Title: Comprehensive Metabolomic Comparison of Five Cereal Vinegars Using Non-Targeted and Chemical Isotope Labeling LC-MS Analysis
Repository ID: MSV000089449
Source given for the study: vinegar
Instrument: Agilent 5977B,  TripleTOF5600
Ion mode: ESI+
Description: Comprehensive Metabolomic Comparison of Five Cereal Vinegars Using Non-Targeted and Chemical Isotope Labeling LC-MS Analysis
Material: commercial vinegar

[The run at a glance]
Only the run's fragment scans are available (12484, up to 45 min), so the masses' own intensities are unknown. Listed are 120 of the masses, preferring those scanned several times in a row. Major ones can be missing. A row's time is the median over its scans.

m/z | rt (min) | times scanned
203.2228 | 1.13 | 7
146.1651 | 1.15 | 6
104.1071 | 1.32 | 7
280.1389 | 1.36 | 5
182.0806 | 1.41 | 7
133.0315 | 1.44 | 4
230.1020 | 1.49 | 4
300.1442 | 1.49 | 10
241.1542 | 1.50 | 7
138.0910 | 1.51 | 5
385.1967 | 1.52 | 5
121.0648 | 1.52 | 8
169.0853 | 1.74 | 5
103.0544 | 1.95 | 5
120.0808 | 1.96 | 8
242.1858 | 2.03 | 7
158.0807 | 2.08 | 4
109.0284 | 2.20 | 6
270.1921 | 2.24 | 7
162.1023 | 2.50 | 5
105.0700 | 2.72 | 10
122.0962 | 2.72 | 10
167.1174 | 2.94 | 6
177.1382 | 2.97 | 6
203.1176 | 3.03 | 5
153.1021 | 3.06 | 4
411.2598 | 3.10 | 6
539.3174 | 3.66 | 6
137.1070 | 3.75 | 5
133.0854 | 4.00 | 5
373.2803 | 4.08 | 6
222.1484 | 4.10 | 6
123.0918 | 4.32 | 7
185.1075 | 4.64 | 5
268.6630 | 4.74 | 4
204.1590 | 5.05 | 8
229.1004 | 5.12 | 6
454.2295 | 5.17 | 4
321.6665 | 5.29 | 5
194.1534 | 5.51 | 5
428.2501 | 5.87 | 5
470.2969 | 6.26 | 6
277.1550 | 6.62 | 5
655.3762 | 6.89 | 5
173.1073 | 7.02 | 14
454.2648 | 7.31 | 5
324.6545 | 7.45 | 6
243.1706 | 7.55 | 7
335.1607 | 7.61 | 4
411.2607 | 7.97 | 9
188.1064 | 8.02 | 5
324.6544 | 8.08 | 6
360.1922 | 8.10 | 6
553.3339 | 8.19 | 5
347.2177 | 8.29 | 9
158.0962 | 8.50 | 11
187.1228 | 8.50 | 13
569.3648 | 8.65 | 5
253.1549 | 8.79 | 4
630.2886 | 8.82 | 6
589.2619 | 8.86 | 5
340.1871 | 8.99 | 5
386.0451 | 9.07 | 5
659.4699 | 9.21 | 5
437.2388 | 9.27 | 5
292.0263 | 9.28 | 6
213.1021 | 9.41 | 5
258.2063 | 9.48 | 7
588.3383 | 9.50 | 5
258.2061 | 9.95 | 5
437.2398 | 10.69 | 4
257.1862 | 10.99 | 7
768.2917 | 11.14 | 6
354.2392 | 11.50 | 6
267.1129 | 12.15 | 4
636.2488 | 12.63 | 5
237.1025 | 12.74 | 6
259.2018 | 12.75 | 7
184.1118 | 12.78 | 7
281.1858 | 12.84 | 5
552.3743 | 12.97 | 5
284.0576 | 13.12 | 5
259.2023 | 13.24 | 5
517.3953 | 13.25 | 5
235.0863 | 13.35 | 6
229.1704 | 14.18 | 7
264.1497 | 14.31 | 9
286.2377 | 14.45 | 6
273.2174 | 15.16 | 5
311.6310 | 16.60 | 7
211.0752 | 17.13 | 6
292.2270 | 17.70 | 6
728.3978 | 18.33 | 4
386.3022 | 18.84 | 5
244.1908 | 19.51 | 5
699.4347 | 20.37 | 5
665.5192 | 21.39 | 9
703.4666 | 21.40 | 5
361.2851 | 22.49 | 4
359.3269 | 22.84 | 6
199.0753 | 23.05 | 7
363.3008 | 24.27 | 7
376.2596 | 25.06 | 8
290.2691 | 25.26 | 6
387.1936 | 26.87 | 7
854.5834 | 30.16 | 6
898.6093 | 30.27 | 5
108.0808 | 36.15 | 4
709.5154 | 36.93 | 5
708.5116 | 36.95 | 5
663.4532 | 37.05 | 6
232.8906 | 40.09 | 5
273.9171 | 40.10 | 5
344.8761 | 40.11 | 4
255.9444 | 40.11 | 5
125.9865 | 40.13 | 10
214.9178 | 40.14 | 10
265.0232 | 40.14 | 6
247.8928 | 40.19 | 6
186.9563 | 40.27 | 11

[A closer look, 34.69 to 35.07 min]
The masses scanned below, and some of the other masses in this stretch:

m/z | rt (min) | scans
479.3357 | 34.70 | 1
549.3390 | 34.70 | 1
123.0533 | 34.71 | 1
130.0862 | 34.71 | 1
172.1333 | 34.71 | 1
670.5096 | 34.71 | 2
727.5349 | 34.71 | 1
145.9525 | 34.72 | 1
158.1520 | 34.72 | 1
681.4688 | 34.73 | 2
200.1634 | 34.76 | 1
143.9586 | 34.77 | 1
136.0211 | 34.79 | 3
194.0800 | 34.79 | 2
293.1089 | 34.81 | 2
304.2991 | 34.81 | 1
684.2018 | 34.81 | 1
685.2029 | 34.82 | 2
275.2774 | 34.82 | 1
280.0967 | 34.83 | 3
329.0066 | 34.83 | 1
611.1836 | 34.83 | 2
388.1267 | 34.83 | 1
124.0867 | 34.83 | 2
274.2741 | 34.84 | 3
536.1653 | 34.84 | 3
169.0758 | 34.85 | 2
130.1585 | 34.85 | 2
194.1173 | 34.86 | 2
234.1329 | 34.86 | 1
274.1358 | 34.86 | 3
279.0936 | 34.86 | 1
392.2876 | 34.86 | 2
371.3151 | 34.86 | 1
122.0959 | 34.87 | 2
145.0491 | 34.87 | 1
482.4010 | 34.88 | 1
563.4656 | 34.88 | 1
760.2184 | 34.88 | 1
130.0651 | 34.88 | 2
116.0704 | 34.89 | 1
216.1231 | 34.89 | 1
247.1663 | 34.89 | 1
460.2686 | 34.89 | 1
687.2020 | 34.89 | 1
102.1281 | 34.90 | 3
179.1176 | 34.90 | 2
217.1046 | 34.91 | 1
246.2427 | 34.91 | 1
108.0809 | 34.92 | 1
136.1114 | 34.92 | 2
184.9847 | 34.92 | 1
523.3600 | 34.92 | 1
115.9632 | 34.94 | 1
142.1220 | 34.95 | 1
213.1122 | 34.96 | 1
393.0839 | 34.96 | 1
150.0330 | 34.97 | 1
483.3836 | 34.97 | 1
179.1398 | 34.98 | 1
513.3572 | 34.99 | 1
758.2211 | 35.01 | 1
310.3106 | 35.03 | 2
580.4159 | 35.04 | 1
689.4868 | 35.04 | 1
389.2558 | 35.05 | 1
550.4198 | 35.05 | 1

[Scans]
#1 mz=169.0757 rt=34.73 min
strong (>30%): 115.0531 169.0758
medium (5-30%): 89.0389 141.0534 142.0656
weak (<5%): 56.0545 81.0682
Likely 5-Carboline, c1ccc2c(c1)[nH]c1ccncc12 or a close isomer (C11H8N2, [M+H]+). Estimated probability 0.73. Likely class: Indoles and derivatives.
Peaks: 169.0758 C11H9N2+ (precursor); 142.0656 C10H8N+ loss of HCN; 115.0531 C9H7+ loss of C2H2N2; 89.0389 C7H5+ loss of C4H4N2

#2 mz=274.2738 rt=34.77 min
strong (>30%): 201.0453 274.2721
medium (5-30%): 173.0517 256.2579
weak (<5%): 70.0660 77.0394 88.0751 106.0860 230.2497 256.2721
Ion formula probably C16H36NO2+.

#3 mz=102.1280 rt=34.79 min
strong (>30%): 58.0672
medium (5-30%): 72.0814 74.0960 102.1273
Composition C6H16N+; not identified further. A better scan would help confirm this. Much of the strong signal is not assigned to this ion.

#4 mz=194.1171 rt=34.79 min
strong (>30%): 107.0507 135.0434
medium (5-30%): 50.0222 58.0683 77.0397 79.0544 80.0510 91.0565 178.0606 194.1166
Composition C11H16NO2+; not identified further. A better scan would help confirm this. Estimated probability 0.98.
Peaks: 194.1166 C11H16NO2+ (precursor); 135.0434 C8H7O2+ loss of C3H9N; 79.0544 C6H7+; 77.0397 C6H5+
Possible structures (probability): (4-carboxyphenyl)methyl-trimethylazanium, C[N+](C)(C)Cc1ccc(C(=O)O)cc1 as [M]+ (0.13); 2-phenyl-2-(trimethylazaniumyl)acetate, C[N+](C)(C)C(C(=O)[O-])c1ccccc1 as [M+H]+ (0.03); C[N+](C)(C)CC(=O)c1ccc(O)cc1 as [M]+ (in silico) (0.03); none of these (0.81)

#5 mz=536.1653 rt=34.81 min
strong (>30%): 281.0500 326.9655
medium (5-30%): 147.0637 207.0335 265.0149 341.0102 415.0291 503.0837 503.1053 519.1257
Likely siloxane background ion. Estimated probability 0.95.

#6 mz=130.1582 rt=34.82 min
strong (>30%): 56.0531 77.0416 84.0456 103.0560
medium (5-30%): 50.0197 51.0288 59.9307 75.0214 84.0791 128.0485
Composition C8H20N+; not identified further. Much of the strong signal is not assigned to this ion.

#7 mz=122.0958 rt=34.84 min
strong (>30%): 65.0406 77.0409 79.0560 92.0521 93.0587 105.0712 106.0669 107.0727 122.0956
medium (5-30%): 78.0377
Likely formula C8H11N ([M+H]+, ion C8H12N+). Much of the strong signal is not assigned to this ion.

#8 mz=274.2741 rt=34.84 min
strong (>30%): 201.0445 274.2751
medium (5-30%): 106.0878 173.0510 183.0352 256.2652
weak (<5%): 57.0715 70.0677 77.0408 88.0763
Mass differences fit H2O to 256.2652. By mass alone: 88.0763 C4H10NO+.

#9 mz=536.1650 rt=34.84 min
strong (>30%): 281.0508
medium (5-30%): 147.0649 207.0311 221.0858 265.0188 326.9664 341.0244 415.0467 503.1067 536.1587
Likely siloxane background ion. Estimated probability 0.95.

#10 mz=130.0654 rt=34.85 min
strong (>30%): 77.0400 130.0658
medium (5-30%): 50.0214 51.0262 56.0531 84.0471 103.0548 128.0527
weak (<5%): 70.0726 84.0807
Mass differences fit HCN to 103.0548. By mass alone: 103.0548 C8H7+.

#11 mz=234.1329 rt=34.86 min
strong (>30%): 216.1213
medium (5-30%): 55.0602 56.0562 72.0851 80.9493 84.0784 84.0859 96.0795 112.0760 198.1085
Ion formula probably C10H20NO5+. This spectrum alone may not be enough to confirm it.

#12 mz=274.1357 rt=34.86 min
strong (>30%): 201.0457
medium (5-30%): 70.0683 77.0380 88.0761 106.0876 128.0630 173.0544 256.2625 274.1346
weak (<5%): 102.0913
Ion formula probably C16H21NOP+. Estimated probability 0.56.
Peaks: 274.1346 C16H21NOP+ (precursor); 201.0457 C12H10OP+ loss of C4H11N

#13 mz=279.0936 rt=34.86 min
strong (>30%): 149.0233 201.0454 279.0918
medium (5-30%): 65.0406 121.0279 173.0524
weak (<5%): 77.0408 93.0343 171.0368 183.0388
Composition C18H16OP+; not identified further. Much of the strong signal is not assigned to this ion.

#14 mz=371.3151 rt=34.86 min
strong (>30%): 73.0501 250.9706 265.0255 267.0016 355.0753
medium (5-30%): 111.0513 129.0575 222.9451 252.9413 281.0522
Likely siloxane background ion. Estimated probability 0.95.

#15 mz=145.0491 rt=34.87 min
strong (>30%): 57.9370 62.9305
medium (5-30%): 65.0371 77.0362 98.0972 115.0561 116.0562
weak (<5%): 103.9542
Ion formula probably C6H9O4+. Much of the strong signal is not assigned to this ion.

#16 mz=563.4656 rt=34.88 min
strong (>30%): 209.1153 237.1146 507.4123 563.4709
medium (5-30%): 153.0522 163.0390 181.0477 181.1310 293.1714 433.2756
Composition C35H63O5+; not identified further. A better scan would help confirm this.

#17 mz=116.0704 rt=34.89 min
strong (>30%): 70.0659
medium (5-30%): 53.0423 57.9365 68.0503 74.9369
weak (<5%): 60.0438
Likely Proline, O=C(O)C1CCCN1 or a close isomer (C5H9NO2, [M+H]+). Estimated probability 0.80. Likely class: Carboxylic acids and derivatives.
Peaks: 70.0659 C4H8N+ loss of CH2O2; 68.0503 C4H6N+ loss of CH4O2
Possible structures for C5H9NO2 [M+H]+ (probability): Proline, O=C(O)C1CCCN1 (0.44); none of these (0.56)

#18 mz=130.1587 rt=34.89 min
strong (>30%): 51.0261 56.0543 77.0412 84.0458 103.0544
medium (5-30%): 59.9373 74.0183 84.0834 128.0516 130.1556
Composition C8H20N+; not identified further. Much of the strong signal is not assigned to this ion.

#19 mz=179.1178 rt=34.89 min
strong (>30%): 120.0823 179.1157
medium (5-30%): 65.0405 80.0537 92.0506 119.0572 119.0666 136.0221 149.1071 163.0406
Mass differences fit CH2O to 149.1071. By mass alone: 149.1071 C9H13N2+, 92.0506 C6H6N+.

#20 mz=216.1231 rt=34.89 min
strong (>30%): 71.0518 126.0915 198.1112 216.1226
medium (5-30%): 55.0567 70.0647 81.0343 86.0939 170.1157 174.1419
Ion formula probably C10H18NO4+. This spectrum alone may not be enough to confirm it. Estimated probability 0.76.
Peaks: 216.1226 C10H18NO4+ (precursor); 198.1112 C10H16NO3+ loss of H2O; 126.0915 C7H12NO+ loss of C3H6O3; 81.0343 C5H5O+; 70.0647 C4H8N+

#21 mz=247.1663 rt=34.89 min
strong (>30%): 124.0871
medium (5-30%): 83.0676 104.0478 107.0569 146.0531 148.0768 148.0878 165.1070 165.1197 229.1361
Ion formula probably C12H19N6+. This spectrum alone may not be enough to confirm it. Estimated probability 0.62.
Peaks: 148.0878 C8H10N3+ loss of C4H9N3; 124.0871 C6H10N3+

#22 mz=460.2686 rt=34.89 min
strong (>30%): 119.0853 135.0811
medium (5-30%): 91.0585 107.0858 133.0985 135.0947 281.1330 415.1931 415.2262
By mass alone: 135.0811 C9H11O+, 119.0853 C9H11+, 107.0858 C8H11+.

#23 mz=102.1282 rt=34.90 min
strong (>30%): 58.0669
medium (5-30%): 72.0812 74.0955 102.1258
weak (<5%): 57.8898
Composition C6H16N+; not identified further. A better scan would help confirm this. Much of the strong signal is not assigned to this ion.

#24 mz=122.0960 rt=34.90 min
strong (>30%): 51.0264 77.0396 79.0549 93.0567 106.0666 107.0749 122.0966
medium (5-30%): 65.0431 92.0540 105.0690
Likely formula C8H11N ([M+H]+, ion C8H12N+).

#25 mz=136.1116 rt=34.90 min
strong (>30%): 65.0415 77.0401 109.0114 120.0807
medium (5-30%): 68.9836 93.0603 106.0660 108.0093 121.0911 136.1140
Composition C9H14N+; not identified further.

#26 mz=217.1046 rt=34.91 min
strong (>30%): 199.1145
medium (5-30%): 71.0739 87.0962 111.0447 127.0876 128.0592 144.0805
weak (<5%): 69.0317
Not annotated.

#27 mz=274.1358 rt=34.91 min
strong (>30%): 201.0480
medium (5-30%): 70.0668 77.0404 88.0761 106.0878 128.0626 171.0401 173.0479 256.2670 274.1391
Ion formula probably C16H21NOP+. Estimated probability 0.56.
Peaks: 201.0480 C12H10OP+ loss of C4H11N

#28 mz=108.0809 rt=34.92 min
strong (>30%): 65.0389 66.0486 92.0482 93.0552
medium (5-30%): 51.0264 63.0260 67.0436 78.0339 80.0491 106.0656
Neutral formula C7H9N ([M+H]+); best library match 2,6-Dimethylpyridine, SMILES Cc1cccc(C)n1. The spectrum does not separate it from 3,5-Dimethylpyridine (Cc1cncc(C)c1). Belongs to Pyridines and derivatives.
Peaks: 80.0491 C5H6N+ loss of C2H4; 65.0389 C5H5+ loss of C2H5N

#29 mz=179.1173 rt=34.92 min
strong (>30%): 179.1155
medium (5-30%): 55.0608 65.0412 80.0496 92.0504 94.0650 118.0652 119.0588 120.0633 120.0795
By mass alone: 118.0652 C8H8N+, 94.0650 C6H8N+, 92.0504 C6H6N+, 80.0496 C5H6N+.

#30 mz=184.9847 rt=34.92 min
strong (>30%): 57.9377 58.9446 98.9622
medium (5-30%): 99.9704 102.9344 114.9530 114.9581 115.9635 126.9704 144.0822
Likely inorganic or metal-containing ion. Estimated probability 0.80.

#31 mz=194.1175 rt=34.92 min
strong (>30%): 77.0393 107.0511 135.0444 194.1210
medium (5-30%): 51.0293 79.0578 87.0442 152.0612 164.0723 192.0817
Composition C11H16NO2+; not identified further. A better scan would help confirm this. Estimated probability 0.95.
Peaks: 135.0444 C8H7O2+ loss of C3H9N; 87.0442 C4H7O2+; 77.0393 C6H5+
Possible structures (probability): (4-carboxyphenyl)methyl-trimethylazanium, C[N+](C)(C)Cc1ccc(C(=O)O)cc1 as [M]+ (0.13); 2-phenyl-2-(trimethylazaniumyl)acetate, C[N+](C)(C)C(C(=O)[O-])c1ccccc1 as [M+H]+ (0.03); C[N+](C)(C)CC(=O)c1ccc(O)cc1 as [M]+ (in silico) (0.03); none of these (0.81)

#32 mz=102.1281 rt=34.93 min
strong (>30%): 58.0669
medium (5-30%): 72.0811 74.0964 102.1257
Ion formula probably C6H16N+. A better scan would help confirm this. Much of the strong signal is not assigned to this ion.

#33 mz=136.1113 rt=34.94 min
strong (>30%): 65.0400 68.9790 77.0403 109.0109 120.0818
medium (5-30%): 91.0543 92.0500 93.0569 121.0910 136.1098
Composition C9H14N+; not identified further.

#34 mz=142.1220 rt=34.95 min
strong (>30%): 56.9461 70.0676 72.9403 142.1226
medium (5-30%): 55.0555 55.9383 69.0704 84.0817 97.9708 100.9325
By mass alone: 84.0817 C5H10N+, 69.0704 C5H9+. Often a marker: 84.0817 (lysine or pipecolate immonium); isomers are possible.

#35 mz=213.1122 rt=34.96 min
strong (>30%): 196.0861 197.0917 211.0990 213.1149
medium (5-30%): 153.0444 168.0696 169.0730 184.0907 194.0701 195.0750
Likely formula C12H12N4 ([M+H]+, ion C12H13N4+).

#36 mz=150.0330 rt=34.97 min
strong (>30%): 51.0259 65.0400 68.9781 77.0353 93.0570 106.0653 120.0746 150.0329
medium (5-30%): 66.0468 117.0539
By mass alone: 117.0539 C5H9O3+.

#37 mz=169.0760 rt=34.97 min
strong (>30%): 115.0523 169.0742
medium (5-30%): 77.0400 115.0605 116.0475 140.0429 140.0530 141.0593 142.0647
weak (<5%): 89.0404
Mass differences fit HCN to 142.0647. By mass alone: 142.0647 C10H8N+.

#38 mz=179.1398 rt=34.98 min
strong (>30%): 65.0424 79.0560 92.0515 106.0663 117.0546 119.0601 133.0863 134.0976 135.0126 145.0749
Not annotated.

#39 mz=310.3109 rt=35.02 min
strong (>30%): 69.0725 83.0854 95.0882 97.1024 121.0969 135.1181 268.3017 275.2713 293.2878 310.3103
Composition C20H40NO+; not identified further.

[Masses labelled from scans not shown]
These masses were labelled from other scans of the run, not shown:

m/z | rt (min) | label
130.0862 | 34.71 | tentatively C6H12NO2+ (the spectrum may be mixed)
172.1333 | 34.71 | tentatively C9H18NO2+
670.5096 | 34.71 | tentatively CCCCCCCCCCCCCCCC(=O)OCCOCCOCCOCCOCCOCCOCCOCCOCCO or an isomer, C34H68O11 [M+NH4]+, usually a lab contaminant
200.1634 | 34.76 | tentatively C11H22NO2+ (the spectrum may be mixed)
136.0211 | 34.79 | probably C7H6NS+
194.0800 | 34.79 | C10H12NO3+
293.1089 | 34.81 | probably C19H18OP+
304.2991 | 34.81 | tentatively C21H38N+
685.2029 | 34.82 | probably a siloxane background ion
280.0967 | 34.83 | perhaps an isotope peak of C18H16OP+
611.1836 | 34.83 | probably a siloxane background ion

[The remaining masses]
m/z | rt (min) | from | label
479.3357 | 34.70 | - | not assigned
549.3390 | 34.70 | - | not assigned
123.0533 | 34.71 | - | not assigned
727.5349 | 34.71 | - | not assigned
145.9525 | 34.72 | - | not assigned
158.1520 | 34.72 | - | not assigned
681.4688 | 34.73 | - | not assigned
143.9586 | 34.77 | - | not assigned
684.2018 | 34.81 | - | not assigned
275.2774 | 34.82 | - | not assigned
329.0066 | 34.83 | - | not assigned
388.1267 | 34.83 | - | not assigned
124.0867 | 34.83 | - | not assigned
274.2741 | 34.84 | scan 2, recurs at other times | tentatively C16H36NO2+ (perhaps background, or a peak's tail)
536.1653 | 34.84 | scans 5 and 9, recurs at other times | probably a siloxane background ion (perhaps background, or a peak's tail)
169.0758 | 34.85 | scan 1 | likely 5-Carboline or an isomer, C11H8N2 [M+H]+
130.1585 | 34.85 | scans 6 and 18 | probably C8H20N+ (the spectrum may be mixed)
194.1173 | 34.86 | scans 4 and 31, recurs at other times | probably C11H16NO2+ (perhaps background, or a peak's tail)
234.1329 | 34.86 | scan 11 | tentatively C10H20NO5+
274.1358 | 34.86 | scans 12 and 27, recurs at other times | tentatively C16H21NOP+ (perhaps background, or a peak's tail)
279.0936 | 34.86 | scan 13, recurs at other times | probably C18H16OP+ (the spectrum may be mixed) (perhaps background, or a peak's tail)
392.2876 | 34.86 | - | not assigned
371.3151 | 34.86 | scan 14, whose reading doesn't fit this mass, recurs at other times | not assigned (perhaps background, or a peak's tail)
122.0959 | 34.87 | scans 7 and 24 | probably C8H11N [M+H]+ (the spectrum may be mixed)
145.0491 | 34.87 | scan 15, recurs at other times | tentatively C6H9O4+ (the spectrum may be mixed) (perhaps background, or a peak's tail)
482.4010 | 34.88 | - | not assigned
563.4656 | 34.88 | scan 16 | probably C35H63O5+
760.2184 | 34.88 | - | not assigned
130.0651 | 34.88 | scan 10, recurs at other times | not assigned (perhaps background, or a peak's tail)
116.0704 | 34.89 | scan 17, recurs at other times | likely Proline or an isomer, C5H9NO2 [M+H]+ (perhaps background, or a peak's tail)
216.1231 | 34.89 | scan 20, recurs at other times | tentatively C10H18NO4+ (perhaps background, or a peak's tail)
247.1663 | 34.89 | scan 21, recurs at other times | tentatively C12H19N6+ (perhaps background, or a peak's tail)
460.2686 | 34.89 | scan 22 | not assigned
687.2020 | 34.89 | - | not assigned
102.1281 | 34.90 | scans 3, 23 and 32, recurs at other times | probably C6H16N+ (the spectrum may be mixed) (perhaps background, or a peak's tail)
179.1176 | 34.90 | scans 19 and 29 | not assigned
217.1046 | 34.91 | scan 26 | not assigned
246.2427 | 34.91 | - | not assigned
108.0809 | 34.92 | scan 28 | putatively 2,6-Dimethylpyridine or an isomer, C7H9N [M+H]+, usually a lab contaminant
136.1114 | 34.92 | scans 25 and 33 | probably C9H14N+
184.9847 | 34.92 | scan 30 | probably an inorganic or metal-containing ion
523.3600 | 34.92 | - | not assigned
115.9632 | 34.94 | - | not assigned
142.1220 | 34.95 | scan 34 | not assigned
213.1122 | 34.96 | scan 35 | probably C12H12N4 [M+H]+
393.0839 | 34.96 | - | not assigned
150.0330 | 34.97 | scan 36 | not assigned
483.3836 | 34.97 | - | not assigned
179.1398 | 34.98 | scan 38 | not assigned
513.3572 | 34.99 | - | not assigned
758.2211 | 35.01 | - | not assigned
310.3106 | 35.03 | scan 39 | probably C20H40NO+
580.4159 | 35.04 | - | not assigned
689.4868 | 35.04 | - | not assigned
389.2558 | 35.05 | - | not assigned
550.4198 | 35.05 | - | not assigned